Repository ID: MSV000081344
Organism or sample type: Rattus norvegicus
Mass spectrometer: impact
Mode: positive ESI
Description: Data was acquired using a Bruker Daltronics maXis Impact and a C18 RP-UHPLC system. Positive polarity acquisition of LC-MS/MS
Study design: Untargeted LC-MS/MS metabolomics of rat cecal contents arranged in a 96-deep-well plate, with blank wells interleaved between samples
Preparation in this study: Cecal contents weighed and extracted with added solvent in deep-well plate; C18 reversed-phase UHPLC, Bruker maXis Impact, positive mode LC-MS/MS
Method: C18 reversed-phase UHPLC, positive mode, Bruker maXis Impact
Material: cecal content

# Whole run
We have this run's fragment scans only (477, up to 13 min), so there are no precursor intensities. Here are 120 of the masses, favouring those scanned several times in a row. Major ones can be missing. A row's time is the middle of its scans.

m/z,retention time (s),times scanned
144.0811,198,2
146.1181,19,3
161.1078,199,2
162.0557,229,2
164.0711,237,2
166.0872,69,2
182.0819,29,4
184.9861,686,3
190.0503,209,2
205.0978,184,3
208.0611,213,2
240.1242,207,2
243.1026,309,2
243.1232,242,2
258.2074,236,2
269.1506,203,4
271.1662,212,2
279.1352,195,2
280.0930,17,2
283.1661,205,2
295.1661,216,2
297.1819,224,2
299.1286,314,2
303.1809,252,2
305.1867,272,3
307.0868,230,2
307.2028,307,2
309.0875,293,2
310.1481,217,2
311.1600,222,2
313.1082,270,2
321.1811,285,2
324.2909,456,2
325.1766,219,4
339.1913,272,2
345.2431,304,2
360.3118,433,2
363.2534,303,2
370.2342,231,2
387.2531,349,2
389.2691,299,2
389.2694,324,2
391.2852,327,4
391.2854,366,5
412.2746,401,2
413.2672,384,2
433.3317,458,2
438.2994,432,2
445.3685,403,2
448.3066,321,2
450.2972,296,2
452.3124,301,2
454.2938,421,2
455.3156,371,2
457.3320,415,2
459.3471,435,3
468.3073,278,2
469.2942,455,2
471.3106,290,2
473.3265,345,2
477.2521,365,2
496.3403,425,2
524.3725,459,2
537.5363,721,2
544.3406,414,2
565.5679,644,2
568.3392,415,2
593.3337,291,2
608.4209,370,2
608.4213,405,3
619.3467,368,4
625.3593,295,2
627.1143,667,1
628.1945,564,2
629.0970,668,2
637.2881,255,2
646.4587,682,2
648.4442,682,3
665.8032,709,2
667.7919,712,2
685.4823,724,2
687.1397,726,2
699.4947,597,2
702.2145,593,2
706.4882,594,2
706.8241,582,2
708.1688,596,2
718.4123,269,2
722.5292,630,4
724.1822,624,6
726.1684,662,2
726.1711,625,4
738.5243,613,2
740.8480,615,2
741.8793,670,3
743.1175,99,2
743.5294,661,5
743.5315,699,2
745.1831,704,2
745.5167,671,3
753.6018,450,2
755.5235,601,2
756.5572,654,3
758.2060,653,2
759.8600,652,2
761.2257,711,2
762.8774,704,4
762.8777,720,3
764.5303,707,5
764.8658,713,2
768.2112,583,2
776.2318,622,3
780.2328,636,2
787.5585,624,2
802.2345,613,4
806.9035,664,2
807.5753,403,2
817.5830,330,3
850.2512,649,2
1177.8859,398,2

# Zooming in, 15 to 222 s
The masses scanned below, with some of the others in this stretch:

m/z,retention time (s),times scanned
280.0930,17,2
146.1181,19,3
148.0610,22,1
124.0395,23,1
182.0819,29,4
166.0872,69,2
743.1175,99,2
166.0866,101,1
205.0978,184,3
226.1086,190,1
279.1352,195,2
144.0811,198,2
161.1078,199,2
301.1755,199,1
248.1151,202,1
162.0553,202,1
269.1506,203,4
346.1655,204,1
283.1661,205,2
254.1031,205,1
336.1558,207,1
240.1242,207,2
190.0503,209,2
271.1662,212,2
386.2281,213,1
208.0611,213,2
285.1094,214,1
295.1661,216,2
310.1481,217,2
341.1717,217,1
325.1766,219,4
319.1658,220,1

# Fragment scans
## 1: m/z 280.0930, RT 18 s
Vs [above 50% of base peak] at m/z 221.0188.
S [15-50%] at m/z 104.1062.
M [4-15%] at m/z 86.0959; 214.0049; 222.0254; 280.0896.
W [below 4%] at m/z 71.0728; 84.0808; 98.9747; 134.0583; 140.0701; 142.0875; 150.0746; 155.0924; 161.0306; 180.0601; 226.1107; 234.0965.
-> [M+Na]+ of C8H20NO6P, probably Glycero-3-phosphocholine, C[N+](C)(C)CCOP(=O)([O-])OCC(O)CO. Likely class: Glycerophospholipids.
Candidates for C8H20NO6P [M+Na]+, with the chance of each:
  Glycero-3-phosphocholine, C[N+](C)(C)CCOP(=O)([O-])OCC(O)CO: 0.70
  beta-glycerylphosphocholine, C[N+](C)(C)CCOP(=O)([O-])OC(CO)CO: 0.07
  not listed: 0.23
Peak assignments:
  86.0959 C5H12N+
  221.0188 C5H11NaO6P+ from *CCOP(=O)([O-])OCC(O)CO
  280.0896 precursor

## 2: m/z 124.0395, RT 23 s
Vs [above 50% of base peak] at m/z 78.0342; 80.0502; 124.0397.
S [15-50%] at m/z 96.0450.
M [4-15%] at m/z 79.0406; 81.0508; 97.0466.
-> [M+H]+ of C6H5NO2, probably nicotinic acid, O=C(O)c1cccnc1. Likely class: Pyridines and derivatives.
Candidates for C6H5NO2 [M+H]+, with the chance of each:
  nicotinic acid, O=C(O)c1cccnc1: 0.89
  not listed: 0.11
Peak assignments:
  78.0342 C5H4N+ loss of CH2O2
  80.0502 C5H6N+ loss of CO2
  96.0450 C5H6NO+ loss of CO
  124.0397 precursor

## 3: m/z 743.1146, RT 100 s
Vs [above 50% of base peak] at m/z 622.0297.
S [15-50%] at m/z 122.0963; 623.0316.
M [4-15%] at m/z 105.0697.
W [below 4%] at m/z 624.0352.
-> Fragments with one fitting formula: 122.0963 C8H12N+, 105.0697 C8H9+. No formula scored well. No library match.

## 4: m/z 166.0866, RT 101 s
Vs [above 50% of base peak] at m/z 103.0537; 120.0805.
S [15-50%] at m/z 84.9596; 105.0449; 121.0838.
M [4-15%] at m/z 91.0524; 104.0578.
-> [M+H]+ of C9H11NO2, probably Phenylalanine, NC(Cc1ccccc1)C(=O)O. This scan alone may not settle the call.
Candidates for C9H11NO2 [M+H]+, with the chance of each:
  Phenylalanine, NC(Cc1ccccc1)C(=O)O: 0.89
  not listed: 0.11
Peak assignments:
  103.0537 C8H7+ loss of CH5NO2
  120.0805 C8H10N+ phenylalanine immonium

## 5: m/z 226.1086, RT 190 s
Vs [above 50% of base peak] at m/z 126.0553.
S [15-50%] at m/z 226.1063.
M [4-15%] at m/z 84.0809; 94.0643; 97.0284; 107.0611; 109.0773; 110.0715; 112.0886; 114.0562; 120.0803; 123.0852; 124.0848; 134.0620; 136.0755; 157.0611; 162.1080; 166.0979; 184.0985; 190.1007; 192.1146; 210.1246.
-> C11H16NO4+; most likely C11H15NO4 as [M+H]+. No structure assigned. This scan alone may not settle the call.
Candidates for C11H15NO4 [M+H]+, with the chance of each:
  5-(3-hydroxy-2-methyl-4-oxo-1-pyridinyl)pentanoic acid, Cc1c(O)c(=O)ccn1CCCCC(=O)O: 0.20
  not listed: 0.80
Peak assignments:
  84.0809 C5H10N+
  97.0284 C5H5O2+
  114.0562 C5H8NO2+
  120.0803 C8H10N+
  126.0553 C6H8NO2+
  136.0755 C8H10NO+ loss of C3H6O3
  226.1063 precursor

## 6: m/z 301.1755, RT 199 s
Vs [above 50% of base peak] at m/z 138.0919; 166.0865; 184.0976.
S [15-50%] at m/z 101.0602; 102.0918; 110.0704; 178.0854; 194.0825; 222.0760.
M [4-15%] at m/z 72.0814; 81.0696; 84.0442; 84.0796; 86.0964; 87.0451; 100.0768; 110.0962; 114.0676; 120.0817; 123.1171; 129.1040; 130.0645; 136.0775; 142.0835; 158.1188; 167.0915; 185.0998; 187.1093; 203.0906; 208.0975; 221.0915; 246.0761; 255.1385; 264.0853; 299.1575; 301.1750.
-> Fragments with one fitting formula: 138.0919 C8H12NO+, 123.1171 C9H15+, 120.0817 C8H10N+, 110.0962 C7H12N+, 102.0918 C5H12NO+, 101.0602 C5H9O2+, 86.0964 C5H12N+, 84.0442 C4H6NO+, 81.0696 C6H9+, 72.0814 C4H10N+. No formula scored well. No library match.

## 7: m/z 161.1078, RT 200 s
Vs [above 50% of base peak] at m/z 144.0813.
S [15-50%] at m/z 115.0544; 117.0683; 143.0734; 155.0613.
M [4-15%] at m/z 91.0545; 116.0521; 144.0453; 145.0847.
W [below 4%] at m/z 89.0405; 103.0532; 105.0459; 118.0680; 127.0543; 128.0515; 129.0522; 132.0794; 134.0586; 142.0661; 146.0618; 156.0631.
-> [M+H]+ of C10H12N2, probably Tryptamine, NCCc1c[nH]c2ccccc12. Likely class: Indoles and derivatives.
Candidates for C10H12N2 [M+H]+, with the chance of each:
  Tryptamine, NCCc1c[nH]c2ccccc12: 0.83
  not listed: 0.17
Peak assignments:
  91.0545 C7H7+ loss of C3H6N2
  115.0544 C9H7+ loss of CH6N2
  143.0734 C10H9N+•
  144.0813 C10H10N+ loss of NH3

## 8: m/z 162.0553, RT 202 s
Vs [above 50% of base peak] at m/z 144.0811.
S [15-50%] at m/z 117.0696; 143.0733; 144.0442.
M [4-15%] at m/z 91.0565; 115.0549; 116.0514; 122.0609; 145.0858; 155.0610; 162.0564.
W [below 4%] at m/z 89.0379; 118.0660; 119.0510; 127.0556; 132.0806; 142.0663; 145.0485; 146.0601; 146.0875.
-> C9H8NO2+; most likely C9H7NO2 as [M+H]+. No structure assigned. Some main peaks are unassigned, so the spectrum may be mixed.

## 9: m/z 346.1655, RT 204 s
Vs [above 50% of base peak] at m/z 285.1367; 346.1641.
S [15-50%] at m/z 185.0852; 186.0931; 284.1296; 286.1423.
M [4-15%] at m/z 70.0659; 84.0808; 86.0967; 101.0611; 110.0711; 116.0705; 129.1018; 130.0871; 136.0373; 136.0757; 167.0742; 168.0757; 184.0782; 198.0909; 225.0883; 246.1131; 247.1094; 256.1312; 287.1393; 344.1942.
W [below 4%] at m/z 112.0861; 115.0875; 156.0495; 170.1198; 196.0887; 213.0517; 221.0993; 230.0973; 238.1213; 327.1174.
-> Fragments with one fitting formula: 130.0871 C6H12NO2+, 116.0705 C5H10NO2+, 110.0711 C5H8N3+, 86.0967 C5H12N+, 84.0808 C5H10N+. No formula scored well. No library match.

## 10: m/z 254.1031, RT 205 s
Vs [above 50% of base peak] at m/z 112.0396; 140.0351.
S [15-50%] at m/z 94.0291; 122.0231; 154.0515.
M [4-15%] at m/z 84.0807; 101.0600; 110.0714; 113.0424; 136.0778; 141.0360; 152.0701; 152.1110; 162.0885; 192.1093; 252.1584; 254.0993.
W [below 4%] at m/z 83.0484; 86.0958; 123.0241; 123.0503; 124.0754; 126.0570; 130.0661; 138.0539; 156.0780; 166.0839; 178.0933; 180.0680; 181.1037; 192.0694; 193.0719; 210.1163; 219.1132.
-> C12H16NO5+; most likely C12H15NO5 as [M+H]+. No structure assigned.
Peak assignments:
  84.0807 C5H10N+
  94.0291 C5H4NO+
  101.0600 C5H9O2+
  112.0396 C5H6NO2+
  122.0231 C6H4NO2+
  140.0351 C6H6NO3+
  152.0701 C8H10NO2+

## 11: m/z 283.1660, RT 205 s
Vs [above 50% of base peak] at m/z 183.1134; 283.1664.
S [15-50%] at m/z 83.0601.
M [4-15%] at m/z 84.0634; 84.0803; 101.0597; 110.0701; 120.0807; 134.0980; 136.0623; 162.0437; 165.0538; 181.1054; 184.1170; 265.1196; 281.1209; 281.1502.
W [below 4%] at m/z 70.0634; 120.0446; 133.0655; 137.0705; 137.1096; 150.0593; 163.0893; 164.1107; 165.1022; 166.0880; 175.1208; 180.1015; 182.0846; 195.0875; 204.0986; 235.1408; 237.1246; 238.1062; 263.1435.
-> Best ion formula, uncertain: C14H23N2O4+. This spectrum alone may not be enough to confirm it.
Peak assignments:
  83.0601 C4H7N2+
  84.0803 C5H10N+
  101.0597 C5H9O2+
  120.0446 C7H6NO+
  120.0807 C8H10N+
  133.0655 C9H9O+
  137.0705 C7H9N2O+
  165.1022 C9H13N2O+
  180.1015 C10H14NO2+
  183.1134 C9H15N2O2+
  237.1246 C12H17N2O3+ loss of C2H6O
  283.1664 precursor

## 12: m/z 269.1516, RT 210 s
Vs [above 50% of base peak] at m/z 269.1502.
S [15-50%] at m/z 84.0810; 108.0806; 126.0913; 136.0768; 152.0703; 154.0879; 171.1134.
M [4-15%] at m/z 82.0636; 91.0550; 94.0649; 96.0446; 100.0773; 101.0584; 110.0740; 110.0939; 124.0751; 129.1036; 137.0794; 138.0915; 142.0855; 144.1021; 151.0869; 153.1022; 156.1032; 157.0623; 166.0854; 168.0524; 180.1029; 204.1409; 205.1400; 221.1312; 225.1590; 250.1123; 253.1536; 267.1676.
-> Best ion formula, uncertain: C13H21N2O4+. This scan alone may not settle the call.
Peak assignments:
  84.0810 C5H10N+
  91.0550 C7H7+
  94.0649 C6H8N+
  96.0446 C5H6NO+
  108.0806 C7H10N+
  124.0751 C7H10NO+
  126.0913 C7H12NO+
  136.0768 C8H10NO+
  138.0915 C8H12NO+
  144.1021 C7H14NO2+
  151.0869 C8H11N2O+
  152.0703 C8H10NO2+
  153.1022 C8H13N2O+
  156.1032 C8H14NO2+
  171.1134 C8H15N2O2+ loss of C5H6O2
  180.1029 C10H14NO2+ loss of C3H7NO2
  269.1502 precursor

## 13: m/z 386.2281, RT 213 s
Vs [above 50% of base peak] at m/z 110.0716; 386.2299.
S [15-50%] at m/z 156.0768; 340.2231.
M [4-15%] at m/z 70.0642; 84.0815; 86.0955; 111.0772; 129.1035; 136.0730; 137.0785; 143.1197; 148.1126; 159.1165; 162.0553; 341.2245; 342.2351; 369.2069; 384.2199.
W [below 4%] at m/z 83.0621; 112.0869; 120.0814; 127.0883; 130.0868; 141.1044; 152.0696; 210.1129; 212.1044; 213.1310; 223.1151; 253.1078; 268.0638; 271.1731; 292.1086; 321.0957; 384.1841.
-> Losses from the precursor: CH2O2 to 340.2231. Fragments with one fitting formula: 159.1165 C12H15+, 156.0768 C6H10N3O2+, 148.1126 C10H14N+, 130.0868 C6H12NO2+, 120.0814 C8H10N+, 112.0869 C5H10N3+, 110.0716 C5H8N3+, 84.0815 C5H10N+. Commonly read as 110.0716 (histidine immonium), though other structures fit. Formula candidates: C18H32N3O6+ 0.13. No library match.

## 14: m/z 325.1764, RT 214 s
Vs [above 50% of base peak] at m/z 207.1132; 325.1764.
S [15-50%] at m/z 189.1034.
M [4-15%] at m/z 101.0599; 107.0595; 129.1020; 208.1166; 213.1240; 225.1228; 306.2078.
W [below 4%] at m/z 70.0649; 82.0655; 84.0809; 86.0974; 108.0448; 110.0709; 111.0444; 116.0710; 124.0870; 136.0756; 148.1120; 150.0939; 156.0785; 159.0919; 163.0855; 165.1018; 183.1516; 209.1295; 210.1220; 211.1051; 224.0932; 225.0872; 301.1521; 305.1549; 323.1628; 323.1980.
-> C16H25N2O5+; most likely C16H24N2O5 as [M+H]+. No structure assigned. This scan alone may not settle the call.
Peak assignments:
  101.0599 C5H9O2+
  129.1020 C6H13N2O+
  189.1034 C11H13N2O+
  207.1132 C11H15N2O2+
  213.1240 C10H17N2O3+
  325.1764 precursor

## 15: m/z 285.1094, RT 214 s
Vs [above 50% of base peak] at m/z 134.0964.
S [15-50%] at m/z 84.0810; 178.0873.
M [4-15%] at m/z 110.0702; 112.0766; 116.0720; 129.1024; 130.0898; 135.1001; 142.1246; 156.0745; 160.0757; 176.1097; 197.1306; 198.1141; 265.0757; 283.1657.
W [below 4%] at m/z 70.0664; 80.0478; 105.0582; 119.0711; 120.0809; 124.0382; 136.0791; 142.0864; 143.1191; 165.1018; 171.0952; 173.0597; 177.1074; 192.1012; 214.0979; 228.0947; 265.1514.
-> Fragments with one fitting formula: 134.0964 C9H12N+, 112.0766 C6H10NO+, 84.0810 C5H10N+. Commonly read as 84.0810 (lysine or pipecolate immonium), though other structures fit. Formula candidates: C12H17N2O6+ 0.12. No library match.

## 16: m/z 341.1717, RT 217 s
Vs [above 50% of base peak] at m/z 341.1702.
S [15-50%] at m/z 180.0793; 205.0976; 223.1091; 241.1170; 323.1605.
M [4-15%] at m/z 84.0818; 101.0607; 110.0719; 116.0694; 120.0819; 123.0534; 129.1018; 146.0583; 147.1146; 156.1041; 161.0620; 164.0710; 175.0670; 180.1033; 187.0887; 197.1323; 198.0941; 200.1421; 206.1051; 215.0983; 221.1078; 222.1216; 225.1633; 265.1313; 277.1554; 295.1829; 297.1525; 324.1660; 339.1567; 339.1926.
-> Best ion formula, uncertain: C16H25N2O6+.
Peak assignments:
  84.0818 C5H10N+
  101.0607 C5H9O2+
  120.0819 C8H10N+
  129.1018 C6H13N2O+
  164.0710 C9H10NO2+
  180.0793 C10H12O3+•
  180.1033 C10H14NO2+
  197.1323 C15H17+
  205.0976 C11H13N2O2+
  206.1051 C11H14N2O2+•
  221.1078 C15H13N2+
  223.1091 C11H15N2O3+
  265.1313 C14H19NO4+•
  277.1554 C15H21N2O3+ loss of CH2O2 + H2O
  323.1605 C16H23N2O5+ loss of H2O
  341.1702 precursor

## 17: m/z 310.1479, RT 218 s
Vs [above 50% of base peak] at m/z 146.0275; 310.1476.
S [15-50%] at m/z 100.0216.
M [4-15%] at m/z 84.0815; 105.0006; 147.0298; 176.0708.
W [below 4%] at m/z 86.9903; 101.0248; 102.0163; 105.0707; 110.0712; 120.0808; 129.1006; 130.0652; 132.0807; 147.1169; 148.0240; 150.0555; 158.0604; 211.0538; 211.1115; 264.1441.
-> C16H24NO3S+; most likely C16H23NO3S as [M+H]+. No structure assigned. This scan alone may not settle the call.
Candidates for C16H23NO3S [M+H]+, with the chance of each:
  CCC(C)(C)c1ccc(OCC2NC(C(=O)O)CS2)cc1: 0.21
  Cc1ccc(C(C)(C)C)c(OCC2NC(C(=O)O)CS2)c1: 0.04
  not listed: 0.75
Peak assignments:
  84.0815 C5H10N+
  100.0216 C4H6NS+
  105.0006 C3H5O2S+
  146.0275 C5H8NO2S+
  176.0708 C10H10NO2+
  310.1476 precursor

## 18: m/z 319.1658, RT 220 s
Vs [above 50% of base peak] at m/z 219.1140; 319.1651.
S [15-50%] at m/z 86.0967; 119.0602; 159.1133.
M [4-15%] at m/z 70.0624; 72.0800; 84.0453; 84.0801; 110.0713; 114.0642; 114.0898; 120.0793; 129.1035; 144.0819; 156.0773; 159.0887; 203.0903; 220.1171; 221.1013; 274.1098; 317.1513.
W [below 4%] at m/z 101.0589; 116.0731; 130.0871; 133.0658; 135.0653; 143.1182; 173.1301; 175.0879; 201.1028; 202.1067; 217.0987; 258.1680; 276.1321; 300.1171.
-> C17H23N2O4+; most likely C17H22N2O4 as [M+H]+. No structure assigned.
Peak assignments:
  84.0453 C4H6NO+
  84.0801 C5H10N+
  86.0967 C5H12N+
  119.0602 C7H7N2+
  129.1035 C6H13N2O+
  130.0871 C6H12NO2+
  133.0658 C9H9O+
  135.0653 C5H11O4+
  143.1182 C7H15N2O+
  144.0819 C10H10N+
  159.1133 C7H15N2O2+
  175.0879 C10H11N2O+
  201.1028 C12H13N2O+
  217.0987 C12H13N2O2+
  219.1140 C12H15N2O2+
  319.1651 precursor

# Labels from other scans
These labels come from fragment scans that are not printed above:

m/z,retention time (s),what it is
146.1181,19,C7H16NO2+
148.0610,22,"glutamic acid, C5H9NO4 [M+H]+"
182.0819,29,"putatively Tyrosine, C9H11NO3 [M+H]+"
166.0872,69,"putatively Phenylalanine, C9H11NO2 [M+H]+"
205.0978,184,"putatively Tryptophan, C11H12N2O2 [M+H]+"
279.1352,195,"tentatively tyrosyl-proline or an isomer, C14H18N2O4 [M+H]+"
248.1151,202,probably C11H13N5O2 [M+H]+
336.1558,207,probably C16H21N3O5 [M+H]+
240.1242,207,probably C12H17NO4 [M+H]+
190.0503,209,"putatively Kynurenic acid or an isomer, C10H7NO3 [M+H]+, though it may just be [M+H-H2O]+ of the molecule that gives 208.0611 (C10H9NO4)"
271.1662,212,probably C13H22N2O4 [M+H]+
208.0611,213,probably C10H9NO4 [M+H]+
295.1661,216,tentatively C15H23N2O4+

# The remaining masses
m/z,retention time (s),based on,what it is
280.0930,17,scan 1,"likely Glycero-3-phosphocholine, C8H20NO6P [M+Na]+"
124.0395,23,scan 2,"likely nicotinic acid, C6H5NO2 [M+H]+"
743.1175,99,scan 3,unknown
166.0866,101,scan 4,"likely Phenylalanine, C9H11NO2 [M+H]+"
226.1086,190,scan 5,probably C11H15NO4 [M+H]+
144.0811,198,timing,probably [M+H-NH3]+ of the molecule that gives 161.1078 (likely Tryptamine)
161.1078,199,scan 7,"likely Tryptamine, C10H12N2 [M+H]+"
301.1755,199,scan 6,unknown
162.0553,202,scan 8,probably C9H7NO2 [M+H]+ (the spectrum may be mixed)
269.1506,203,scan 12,tentatively C13H21N2O4+
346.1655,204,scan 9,unknown
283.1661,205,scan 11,tentatively C14H23N2O4+
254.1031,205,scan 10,probably C12H15NO5 [M+H]+
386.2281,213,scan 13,unknown
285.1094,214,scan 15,unknown
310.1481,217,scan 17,probably C16H23NO3S [M+H]+
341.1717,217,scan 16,tentatively C16H25N2O6+
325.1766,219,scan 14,probably C16H24N2O5 [M+H]+
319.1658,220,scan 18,probably C17H22N2O4 [M+H]+

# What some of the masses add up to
- At 199 s, 2 masses probably come from one molecule, likely Tryptamine (C10H12N2): 161.1078 [M+H]+ and 144.0811 [M+H-NH3]+.